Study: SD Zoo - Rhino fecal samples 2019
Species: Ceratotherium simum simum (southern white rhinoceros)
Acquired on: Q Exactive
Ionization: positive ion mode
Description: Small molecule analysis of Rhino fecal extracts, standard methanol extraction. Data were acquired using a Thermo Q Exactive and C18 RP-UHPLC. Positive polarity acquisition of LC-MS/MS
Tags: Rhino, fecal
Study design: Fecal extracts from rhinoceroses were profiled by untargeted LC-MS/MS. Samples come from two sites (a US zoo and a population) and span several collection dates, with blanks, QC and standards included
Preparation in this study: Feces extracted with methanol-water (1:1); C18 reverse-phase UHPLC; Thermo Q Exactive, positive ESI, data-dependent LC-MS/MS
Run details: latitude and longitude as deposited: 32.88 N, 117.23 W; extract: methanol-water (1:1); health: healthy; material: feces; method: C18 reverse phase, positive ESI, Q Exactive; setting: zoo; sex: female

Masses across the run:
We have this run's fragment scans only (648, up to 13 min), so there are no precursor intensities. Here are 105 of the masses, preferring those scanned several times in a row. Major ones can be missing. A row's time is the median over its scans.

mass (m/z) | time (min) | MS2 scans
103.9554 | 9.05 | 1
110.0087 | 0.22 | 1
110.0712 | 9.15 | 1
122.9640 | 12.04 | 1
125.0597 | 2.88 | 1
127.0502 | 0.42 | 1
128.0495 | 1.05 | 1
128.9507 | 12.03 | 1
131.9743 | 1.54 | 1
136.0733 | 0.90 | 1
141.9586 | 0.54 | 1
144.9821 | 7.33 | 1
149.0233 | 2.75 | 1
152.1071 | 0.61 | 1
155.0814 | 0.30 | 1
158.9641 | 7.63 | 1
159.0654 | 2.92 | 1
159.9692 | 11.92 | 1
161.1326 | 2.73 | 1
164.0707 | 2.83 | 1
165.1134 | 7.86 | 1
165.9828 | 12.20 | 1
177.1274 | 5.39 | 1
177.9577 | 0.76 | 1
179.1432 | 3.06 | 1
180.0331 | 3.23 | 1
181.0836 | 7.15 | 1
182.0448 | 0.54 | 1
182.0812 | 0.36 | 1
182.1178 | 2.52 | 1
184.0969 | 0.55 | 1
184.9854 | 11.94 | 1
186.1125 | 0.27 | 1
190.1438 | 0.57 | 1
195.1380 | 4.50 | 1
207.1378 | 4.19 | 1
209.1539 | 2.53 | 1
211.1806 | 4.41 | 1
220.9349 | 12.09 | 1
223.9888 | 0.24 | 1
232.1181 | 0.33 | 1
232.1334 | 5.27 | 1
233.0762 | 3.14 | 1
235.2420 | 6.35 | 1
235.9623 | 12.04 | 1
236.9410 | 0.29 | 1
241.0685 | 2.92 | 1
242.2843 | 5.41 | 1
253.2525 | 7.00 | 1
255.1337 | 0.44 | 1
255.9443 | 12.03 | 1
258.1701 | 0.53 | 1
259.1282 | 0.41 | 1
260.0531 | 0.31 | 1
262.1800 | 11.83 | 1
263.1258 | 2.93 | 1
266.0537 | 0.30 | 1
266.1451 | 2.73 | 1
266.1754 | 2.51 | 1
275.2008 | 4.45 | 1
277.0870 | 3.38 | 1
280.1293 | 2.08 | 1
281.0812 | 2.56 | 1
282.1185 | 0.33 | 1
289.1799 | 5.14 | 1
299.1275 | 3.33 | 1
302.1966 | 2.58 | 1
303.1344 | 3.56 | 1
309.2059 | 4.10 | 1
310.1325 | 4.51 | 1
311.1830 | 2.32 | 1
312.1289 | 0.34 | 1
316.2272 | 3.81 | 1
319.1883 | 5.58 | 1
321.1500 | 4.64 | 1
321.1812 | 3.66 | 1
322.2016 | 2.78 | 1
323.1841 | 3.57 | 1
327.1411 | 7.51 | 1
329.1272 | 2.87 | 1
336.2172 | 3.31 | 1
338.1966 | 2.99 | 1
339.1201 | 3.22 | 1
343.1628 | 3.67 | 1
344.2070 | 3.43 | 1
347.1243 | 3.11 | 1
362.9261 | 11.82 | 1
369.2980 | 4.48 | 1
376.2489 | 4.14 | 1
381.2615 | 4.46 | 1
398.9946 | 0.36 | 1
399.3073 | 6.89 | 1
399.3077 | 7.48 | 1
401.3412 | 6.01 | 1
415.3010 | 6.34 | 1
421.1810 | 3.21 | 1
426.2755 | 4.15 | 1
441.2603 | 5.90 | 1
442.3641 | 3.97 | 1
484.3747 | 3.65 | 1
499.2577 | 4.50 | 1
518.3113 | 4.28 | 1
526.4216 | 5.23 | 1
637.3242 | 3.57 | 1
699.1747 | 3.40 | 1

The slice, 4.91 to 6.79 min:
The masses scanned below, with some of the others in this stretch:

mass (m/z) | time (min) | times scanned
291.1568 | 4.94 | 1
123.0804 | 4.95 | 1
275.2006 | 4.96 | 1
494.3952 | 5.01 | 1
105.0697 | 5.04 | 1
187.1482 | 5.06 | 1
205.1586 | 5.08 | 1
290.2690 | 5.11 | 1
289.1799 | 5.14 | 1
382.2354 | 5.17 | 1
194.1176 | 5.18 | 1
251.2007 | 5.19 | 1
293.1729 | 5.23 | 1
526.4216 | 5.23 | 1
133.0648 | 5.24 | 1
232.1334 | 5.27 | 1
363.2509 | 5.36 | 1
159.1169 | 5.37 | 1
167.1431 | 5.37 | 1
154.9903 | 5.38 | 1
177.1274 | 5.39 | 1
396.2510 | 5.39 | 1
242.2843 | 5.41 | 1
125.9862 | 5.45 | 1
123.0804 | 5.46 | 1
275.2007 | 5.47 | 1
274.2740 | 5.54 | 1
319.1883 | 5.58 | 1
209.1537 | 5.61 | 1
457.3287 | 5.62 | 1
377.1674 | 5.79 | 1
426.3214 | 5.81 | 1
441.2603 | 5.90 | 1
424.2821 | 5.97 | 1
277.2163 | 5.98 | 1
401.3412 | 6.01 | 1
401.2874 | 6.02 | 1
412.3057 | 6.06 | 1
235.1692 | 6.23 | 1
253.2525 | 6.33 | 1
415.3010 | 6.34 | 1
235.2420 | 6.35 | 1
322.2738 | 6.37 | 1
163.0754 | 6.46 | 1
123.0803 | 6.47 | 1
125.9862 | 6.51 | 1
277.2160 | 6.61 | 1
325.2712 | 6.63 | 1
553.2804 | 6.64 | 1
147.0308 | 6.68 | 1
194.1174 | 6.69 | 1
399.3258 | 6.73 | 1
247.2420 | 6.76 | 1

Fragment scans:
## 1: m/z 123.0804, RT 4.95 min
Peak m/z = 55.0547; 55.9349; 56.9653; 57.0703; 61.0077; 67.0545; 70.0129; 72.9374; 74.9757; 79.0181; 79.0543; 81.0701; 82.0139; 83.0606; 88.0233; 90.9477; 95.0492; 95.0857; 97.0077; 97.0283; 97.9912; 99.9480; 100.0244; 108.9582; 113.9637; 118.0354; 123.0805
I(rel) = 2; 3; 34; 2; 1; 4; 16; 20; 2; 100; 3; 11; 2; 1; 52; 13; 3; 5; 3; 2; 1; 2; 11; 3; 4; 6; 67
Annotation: Ion C8H11O+, likely [M+H]+ of C8H10O; structure open.

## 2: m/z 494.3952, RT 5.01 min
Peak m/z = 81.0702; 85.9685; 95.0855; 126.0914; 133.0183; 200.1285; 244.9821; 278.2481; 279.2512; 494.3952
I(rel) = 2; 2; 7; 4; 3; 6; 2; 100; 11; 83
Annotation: Tentative composition C28H52N3O4+. Another ion of the same compound would help confirm this.
Fragment ions: 95.0855 = C7H11+ | 200.1285 = C10H18NO3+ | 278.2481 = C18H32NO+ | 494.3952 = C28H52N3O4+ precursor

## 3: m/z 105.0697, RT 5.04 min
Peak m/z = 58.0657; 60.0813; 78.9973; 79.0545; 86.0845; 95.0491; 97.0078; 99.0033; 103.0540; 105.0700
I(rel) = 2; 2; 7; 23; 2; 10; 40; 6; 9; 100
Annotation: Ion formula C8H9+; adduct and structure open.

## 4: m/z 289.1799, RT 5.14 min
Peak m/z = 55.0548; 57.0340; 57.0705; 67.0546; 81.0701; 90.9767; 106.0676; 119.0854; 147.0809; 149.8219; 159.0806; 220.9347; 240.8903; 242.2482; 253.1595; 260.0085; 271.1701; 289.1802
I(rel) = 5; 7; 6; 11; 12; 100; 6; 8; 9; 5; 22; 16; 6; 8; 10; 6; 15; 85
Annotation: Ion formula C18H25O3+; adduct and structure open. A better scan would help confirm this.

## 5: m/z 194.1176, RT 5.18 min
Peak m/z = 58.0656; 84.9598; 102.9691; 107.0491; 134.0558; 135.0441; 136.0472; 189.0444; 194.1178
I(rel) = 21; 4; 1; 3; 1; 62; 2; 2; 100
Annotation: [M]+ of C11H16NO2; best candidate, uncertain: (4-carboxyphenyl)methyl-trimethylazanium, C[N+](C)(C)Cc1ccc(C(=O)O)cc1.
Fragment ions: 58.0656 = C3H8N+ (C8H8O2 lost) | 107.0491 = C7H7O+ (C4H9NO lost) | 135.0441 = C8H7O2+ (C3H9N lost) | 194.1178 = C11H16NO2+ precursor
Structure candidates for C11H16NO2 [M]+, most likely first: 58% (4-carboxyphenyl)methyl-trimethylazanium, C[N+](C)(C)Cc1ccc(C(=O)O)cc1 | 6% (3-carboxyphenyl)methyl-trimethylazanium, C[N+](C)(C)Cc1cccc(C(=O)O)c1 | 36% something else

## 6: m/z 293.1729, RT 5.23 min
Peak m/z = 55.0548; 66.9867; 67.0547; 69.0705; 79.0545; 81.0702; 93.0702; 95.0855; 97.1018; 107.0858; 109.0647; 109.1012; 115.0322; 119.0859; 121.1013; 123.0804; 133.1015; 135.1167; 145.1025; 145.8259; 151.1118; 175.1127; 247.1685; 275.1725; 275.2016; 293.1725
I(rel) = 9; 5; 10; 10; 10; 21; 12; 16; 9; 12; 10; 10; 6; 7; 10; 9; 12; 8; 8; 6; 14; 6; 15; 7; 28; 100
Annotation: Ion C15H26NaO4+, likely [M+Na]+ of C15H26O4; structure open. A better scan would help confirm this.
Fragment ions: 55.0548 = C4H7+ | 67.0547 = C5H7+ | 69.0705 = C5H9+ | 79.0545 = C6H7+ | 81.0702 = C6H9+ | 93.0702 = C7H9+ | 95.0855 = C7H11+ (C8H15NaO4 lost) | 97.1018 = C7H13+ (C8H13NaO4 lost) | 107.0858 = C8H11+ (C7H15NaO4 lost) | 109.0647 = C7H9O+ (C8H17NaO3 lost) | 109.1012 = C8H13+ (C7H13NaO4 lost) | 119.0859 = C9H11+ | 121.1013 = C9H13+ (C6H13NaO4 lost) | 123.0804 = C8H11O+ (C7H15NaO3 lost) | 133.1015 = C10H13+ | 135.1167 = C10H15+ (C5H11NaO4 lost) | 151.1118 = C10H15O+ (C5H11NaO3 lost) | 175.1127 = C12H15O+ | 293.1725 = C15H26NaO4+ precursor

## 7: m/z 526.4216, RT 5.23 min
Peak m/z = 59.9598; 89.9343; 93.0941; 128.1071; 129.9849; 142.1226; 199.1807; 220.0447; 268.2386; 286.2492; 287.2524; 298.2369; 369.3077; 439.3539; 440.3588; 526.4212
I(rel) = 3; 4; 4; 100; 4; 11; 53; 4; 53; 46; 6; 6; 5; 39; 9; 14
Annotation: Ion C29H56N3O5+, likely [M+H]+ of C29H55N3O5; structure open. Likely class: Fatty Acyls.
Fragment ions: 128.1071 = C7H14NO+ | 142.1226 = C8H16NO+ | 199.1807 = C11H23N2O+ | 268.2386 = C15H30N3O+ | 286.2492 = C15H32N3O2+ | 439.3539 = C25H47N2O4+ (C4H9NO lost) | 526.4212 = C29H56N3O5+ precursor

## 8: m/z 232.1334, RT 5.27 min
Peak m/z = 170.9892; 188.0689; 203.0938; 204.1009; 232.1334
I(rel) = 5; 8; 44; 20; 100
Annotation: Ion C14H18NO2+, likely [M+H]+ of C14H17NO2; structure open. A better scan would help confirm this.
Fragment ions: 203.0938 = C12H13NO2+• | 232.1334 = C14H18NO2+ precursor
Structure candidates, most likely first: 37% 7-Diethylamino-4-methylcoumarin, CCN(CC)c1ccc2c(C)cc(=O)oc2c1 as [M+H]+ | 21% CCCN1CCOC2c3cc(O)ccc3OCC21 as [M+H-H2O]+ | 42% something else

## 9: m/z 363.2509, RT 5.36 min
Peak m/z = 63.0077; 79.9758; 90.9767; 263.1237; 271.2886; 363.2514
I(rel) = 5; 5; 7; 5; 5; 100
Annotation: Tentative composition C20H36NaO4+.

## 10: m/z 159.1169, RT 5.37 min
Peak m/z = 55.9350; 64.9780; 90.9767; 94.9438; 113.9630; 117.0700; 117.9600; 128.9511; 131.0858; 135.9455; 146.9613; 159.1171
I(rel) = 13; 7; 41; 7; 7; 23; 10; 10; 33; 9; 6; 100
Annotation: Tentative composition C12H15+.

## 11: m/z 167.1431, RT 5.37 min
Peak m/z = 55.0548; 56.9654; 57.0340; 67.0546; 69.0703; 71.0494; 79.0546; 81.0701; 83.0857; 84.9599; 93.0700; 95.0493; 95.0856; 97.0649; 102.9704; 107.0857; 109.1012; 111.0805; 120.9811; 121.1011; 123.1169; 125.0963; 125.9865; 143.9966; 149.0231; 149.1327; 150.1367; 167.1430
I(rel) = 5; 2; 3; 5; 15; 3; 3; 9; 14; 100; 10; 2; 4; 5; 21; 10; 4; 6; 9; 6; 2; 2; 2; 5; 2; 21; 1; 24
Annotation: Ion formula C11H19O+; adduct and structure open. Much of the strong signal is not assigned to this ion.

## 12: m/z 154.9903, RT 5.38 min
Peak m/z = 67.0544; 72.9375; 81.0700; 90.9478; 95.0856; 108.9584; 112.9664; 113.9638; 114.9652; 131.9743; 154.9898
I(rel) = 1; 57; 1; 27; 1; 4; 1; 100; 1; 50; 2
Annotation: Reads as inorganic or metal-containing ion.

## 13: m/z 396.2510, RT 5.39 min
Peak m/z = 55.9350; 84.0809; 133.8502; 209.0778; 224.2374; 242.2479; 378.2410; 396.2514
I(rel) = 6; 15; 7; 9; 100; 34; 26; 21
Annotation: Ion C18H39NO6P+, likely [M+H]+ of C18H38NO6P; structure open.
Fragment ions: 84.0809 = C5H10N+ | 224.2374 = C15H30N+ (C3H9O6P lost) | 242.2479 = C15H32NO+ (C3H7O5P lost) | 378.2410 = C18H37NO5P+ (H2O lost) | 396.2514 = C18H39NO6P+ precursor

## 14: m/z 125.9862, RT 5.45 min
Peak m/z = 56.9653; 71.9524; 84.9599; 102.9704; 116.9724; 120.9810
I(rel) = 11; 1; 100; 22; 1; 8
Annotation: Likely calcium adduct ion: CaC3H4NO2+.

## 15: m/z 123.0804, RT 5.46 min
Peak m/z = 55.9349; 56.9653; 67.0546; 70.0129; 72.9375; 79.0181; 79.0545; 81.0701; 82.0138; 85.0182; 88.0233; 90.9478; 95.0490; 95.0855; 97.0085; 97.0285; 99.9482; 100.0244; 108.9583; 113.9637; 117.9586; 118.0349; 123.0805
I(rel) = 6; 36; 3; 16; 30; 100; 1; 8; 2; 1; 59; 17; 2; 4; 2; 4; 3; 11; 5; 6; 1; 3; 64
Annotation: Ion C8H11O+, likely [M+H]+ of C8H10O; structure open.

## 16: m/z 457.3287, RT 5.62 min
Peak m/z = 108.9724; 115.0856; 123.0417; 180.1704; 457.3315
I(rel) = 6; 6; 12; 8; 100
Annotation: Tentative composition C27H46NaO4+. A better scan would help confirm this.

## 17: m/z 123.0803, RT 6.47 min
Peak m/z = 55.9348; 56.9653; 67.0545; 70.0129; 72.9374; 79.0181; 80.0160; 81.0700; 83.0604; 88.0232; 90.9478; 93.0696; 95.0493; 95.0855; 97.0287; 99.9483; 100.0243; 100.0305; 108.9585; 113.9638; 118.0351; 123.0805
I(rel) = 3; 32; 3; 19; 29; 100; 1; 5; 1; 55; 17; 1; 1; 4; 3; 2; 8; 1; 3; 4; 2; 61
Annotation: Ion C8H11O+, likely [M+H]+ of C8H10O; structure open.

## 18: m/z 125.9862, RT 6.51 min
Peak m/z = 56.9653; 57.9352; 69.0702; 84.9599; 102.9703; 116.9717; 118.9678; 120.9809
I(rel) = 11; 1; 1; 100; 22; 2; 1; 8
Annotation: Likely calcium adduct ion: CaC3H4NO2+.

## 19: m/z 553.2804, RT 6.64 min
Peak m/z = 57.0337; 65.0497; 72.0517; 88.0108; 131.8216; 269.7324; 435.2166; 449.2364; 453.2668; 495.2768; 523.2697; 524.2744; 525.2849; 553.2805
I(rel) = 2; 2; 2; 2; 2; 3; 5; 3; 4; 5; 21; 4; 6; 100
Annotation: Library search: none. No confident formula. Mass differences fit CO to 525.2849, CH2O to 523.2697. By mass alone: 57.0337 C3H5O+.

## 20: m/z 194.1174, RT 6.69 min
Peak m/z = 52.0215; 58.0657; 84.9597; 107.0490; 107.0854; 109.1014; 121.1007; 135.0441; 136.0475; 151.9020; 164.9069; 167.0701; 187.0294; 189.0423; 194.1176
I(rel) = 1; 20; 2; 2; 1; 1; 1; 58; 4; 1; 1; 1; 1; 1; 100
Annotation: [M]+ of C11H16NO2; best candidate, uncertain: (4-carboxyphenyl)methyl-trimethylazanium, C[N+](C)(C)Cc1ccc(C(=O)O)cc1.
Fragment ions: 58.0657 = C3H8N+ (C8H8O2 lost) | 107.0490 = C7H7O+ (C4H9NO lost) | 135.0441 = C8H7O2+ (C3H9N lost) | 194.1176 = C11H16NO2+ precursor
Structure candidates for C11H16NO2 [M]+, most likely first: 57% (4-carboxyphenyl)methyl-trimethylazanium, C[N+](C)(C)Cc1ccc(C(=O)O)cc1 | 6% (3-carboxyphenyl)methyl-trimethylazanium, C[N+](C)(C)Cc1cccc(C(=O)O)c1 | 37% something else

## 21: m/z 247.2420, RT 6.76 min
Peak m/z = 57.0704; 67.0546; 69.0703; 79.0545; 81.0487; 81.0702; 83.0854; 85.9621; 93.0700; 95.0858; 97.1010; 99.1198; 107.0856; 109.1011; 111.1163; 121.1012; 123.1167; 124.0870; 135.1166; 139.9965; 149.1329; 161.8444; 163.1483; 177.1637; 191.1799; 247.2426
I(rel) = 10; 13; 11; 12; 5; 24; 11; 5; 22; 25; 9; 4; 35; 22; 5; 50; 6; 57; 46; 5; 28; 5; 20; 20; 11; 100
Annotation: Ion formula C18H31+; adduct and structure open.
Fragment ions: 57.0704 = C4H9+ (C14H22 lost) | 67.0546 = C5H7+ (C13H24 lost) | 69.0703 = C5H9+ (C13H22 lost) | 79.0545 = C6H7+ (C12H24 lost) | 81.0702 = C6H9+ (C12H22 lost) | 83.0854 = C6H11+ (C12H20 lost) | 93.0700 = C7H9+ (C11H22 lost) | 95.0858 = C7H11+ (C11H20 lost) | 97.1010 = C7H13+ (C11H18 lost) | 107.0856 = C8H11+ (C10H20 lost) | 109.1011 = C8H13+ (C10H18 lost) | 111.1163 = C8H15+ (C10H16 lost) | 121.1012 = C9H13+ (C9H18 lost) | 123.1167 = C9H15+ (C9H16 lost) | 135.1166 = C10H15+ (C8H16 lost) | 149.1329 = C11H17+ (C7H14 lost) | 163.1483 = C12H19+ (C6H12 lost) | 177.1637 = C13H21+ (C5H10 lost) | 191.1799 = C14H23+ (C4H8 lost) | 247.2426 = C18H31+ precursor

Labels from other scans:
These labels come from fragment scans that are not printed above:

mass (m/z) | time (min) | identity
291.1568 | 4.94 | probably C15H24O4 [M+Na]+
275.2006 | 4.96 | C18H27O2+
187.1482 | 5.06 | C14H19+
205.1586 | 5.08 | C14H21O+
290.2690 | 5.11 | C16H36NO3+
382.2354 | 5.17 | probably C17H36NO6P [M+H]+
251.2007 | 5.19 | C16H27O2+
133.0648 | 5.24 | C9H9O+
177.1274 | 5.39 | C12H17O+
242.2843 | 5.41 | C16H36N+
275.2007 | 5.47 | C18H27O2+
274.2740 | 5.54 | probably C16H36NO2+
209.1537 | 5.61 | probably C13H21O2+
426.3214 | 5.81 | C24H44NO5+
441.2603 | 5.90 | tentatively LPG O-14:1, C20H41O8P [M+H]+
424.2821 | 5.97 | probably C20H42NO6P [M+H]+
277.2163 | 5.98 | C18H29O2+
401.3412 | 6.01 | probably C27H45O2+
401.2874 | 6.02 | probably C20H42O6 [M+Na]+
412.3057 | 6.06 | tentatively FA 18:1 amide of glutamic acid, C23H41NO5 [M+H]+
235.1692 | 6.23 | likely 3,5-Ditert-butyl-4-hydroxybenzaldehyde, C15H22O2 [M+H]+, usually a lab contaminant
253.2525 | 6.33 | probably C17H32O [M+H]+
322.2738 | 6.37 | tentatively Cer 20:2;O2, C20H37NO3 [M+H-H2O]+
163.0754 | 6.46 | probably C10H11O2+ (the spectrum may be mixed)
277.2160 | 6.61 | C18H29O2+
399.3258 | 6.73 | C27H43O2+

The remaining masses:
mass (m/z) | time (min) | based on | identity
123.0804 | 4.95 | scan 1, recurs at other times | probably C8H10O [M+H]+ (perhaps background, or a peak's tail)
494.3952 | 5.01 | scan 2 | tentatively C28H52N3O4+
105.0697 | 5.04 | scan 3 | probably C8H9+
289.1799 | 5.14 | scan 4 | probably C18H25O3+
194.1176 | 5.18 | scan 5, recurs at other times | tentatively (4-carboxyphenyl)methyl-trimethylazanium, C11H16NO2 [M]+, usually a lab contaminant (perhaps background, or a peak's tail)
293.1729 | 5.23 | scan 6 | probably C15H26O4 [M+Na]+
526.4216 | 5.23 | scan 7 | probably C29H55N3O5 [M+H]+
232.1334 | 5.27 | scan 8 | probably C14H17NO2 [M+H]+
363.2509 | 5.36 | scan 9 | tentatively C20H36NaO4+
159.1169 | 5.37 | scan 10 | tentatively C12H15+
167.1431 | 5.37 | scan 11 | probably C11H19O+ (the spectrum may be mixed)
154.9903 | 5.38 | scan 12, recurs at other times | probably an inorganic or metal-containing ion (perhaps background, or a peak's tail)
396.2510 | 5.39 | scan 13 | probably C18H38NO6P [M+H]+
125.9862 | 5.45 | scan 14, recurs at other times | probably a calcium adduct ion (perhaps background, or a peak's tail)
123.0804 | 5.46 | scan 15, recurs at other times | probably C8H10O [M+H]+ (perhaps background, or a peak's tail)
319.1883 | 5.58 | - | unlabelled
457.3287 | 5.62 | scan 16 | tentatively C27H46NaO4+
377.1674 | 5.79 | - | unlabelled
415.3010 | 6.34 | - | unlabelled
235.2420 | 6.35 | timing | probably [M+H-H2O]+ of the molecule that gives 253.2525 (C17H32O)
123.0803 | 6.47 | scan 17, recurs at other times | probably C8H10O [M+H]+ (perhaps background, or a peak's tail)
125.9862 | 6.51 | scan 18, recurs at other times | probably a calcium adduct ion (perhaps background, or a peak's tail)
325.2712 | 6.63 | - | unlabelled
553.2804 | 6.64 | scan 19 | unlabelled
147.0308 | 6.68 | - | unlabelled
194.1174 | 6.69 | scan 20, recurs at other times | tentatively (4-carboxyphenyl)methyl-trimethylazanium, C11H16NO2 [M]+, usually a lab contaminant (perhaps background, or a peak's tail)
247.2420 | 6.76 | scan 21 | C18H31+

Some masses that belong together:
- At 6.33 min, 2 masses probably come from one molecule, C17H32O: 253.2525 [M+H]+ and 235.2420 [M+H-H2O]+.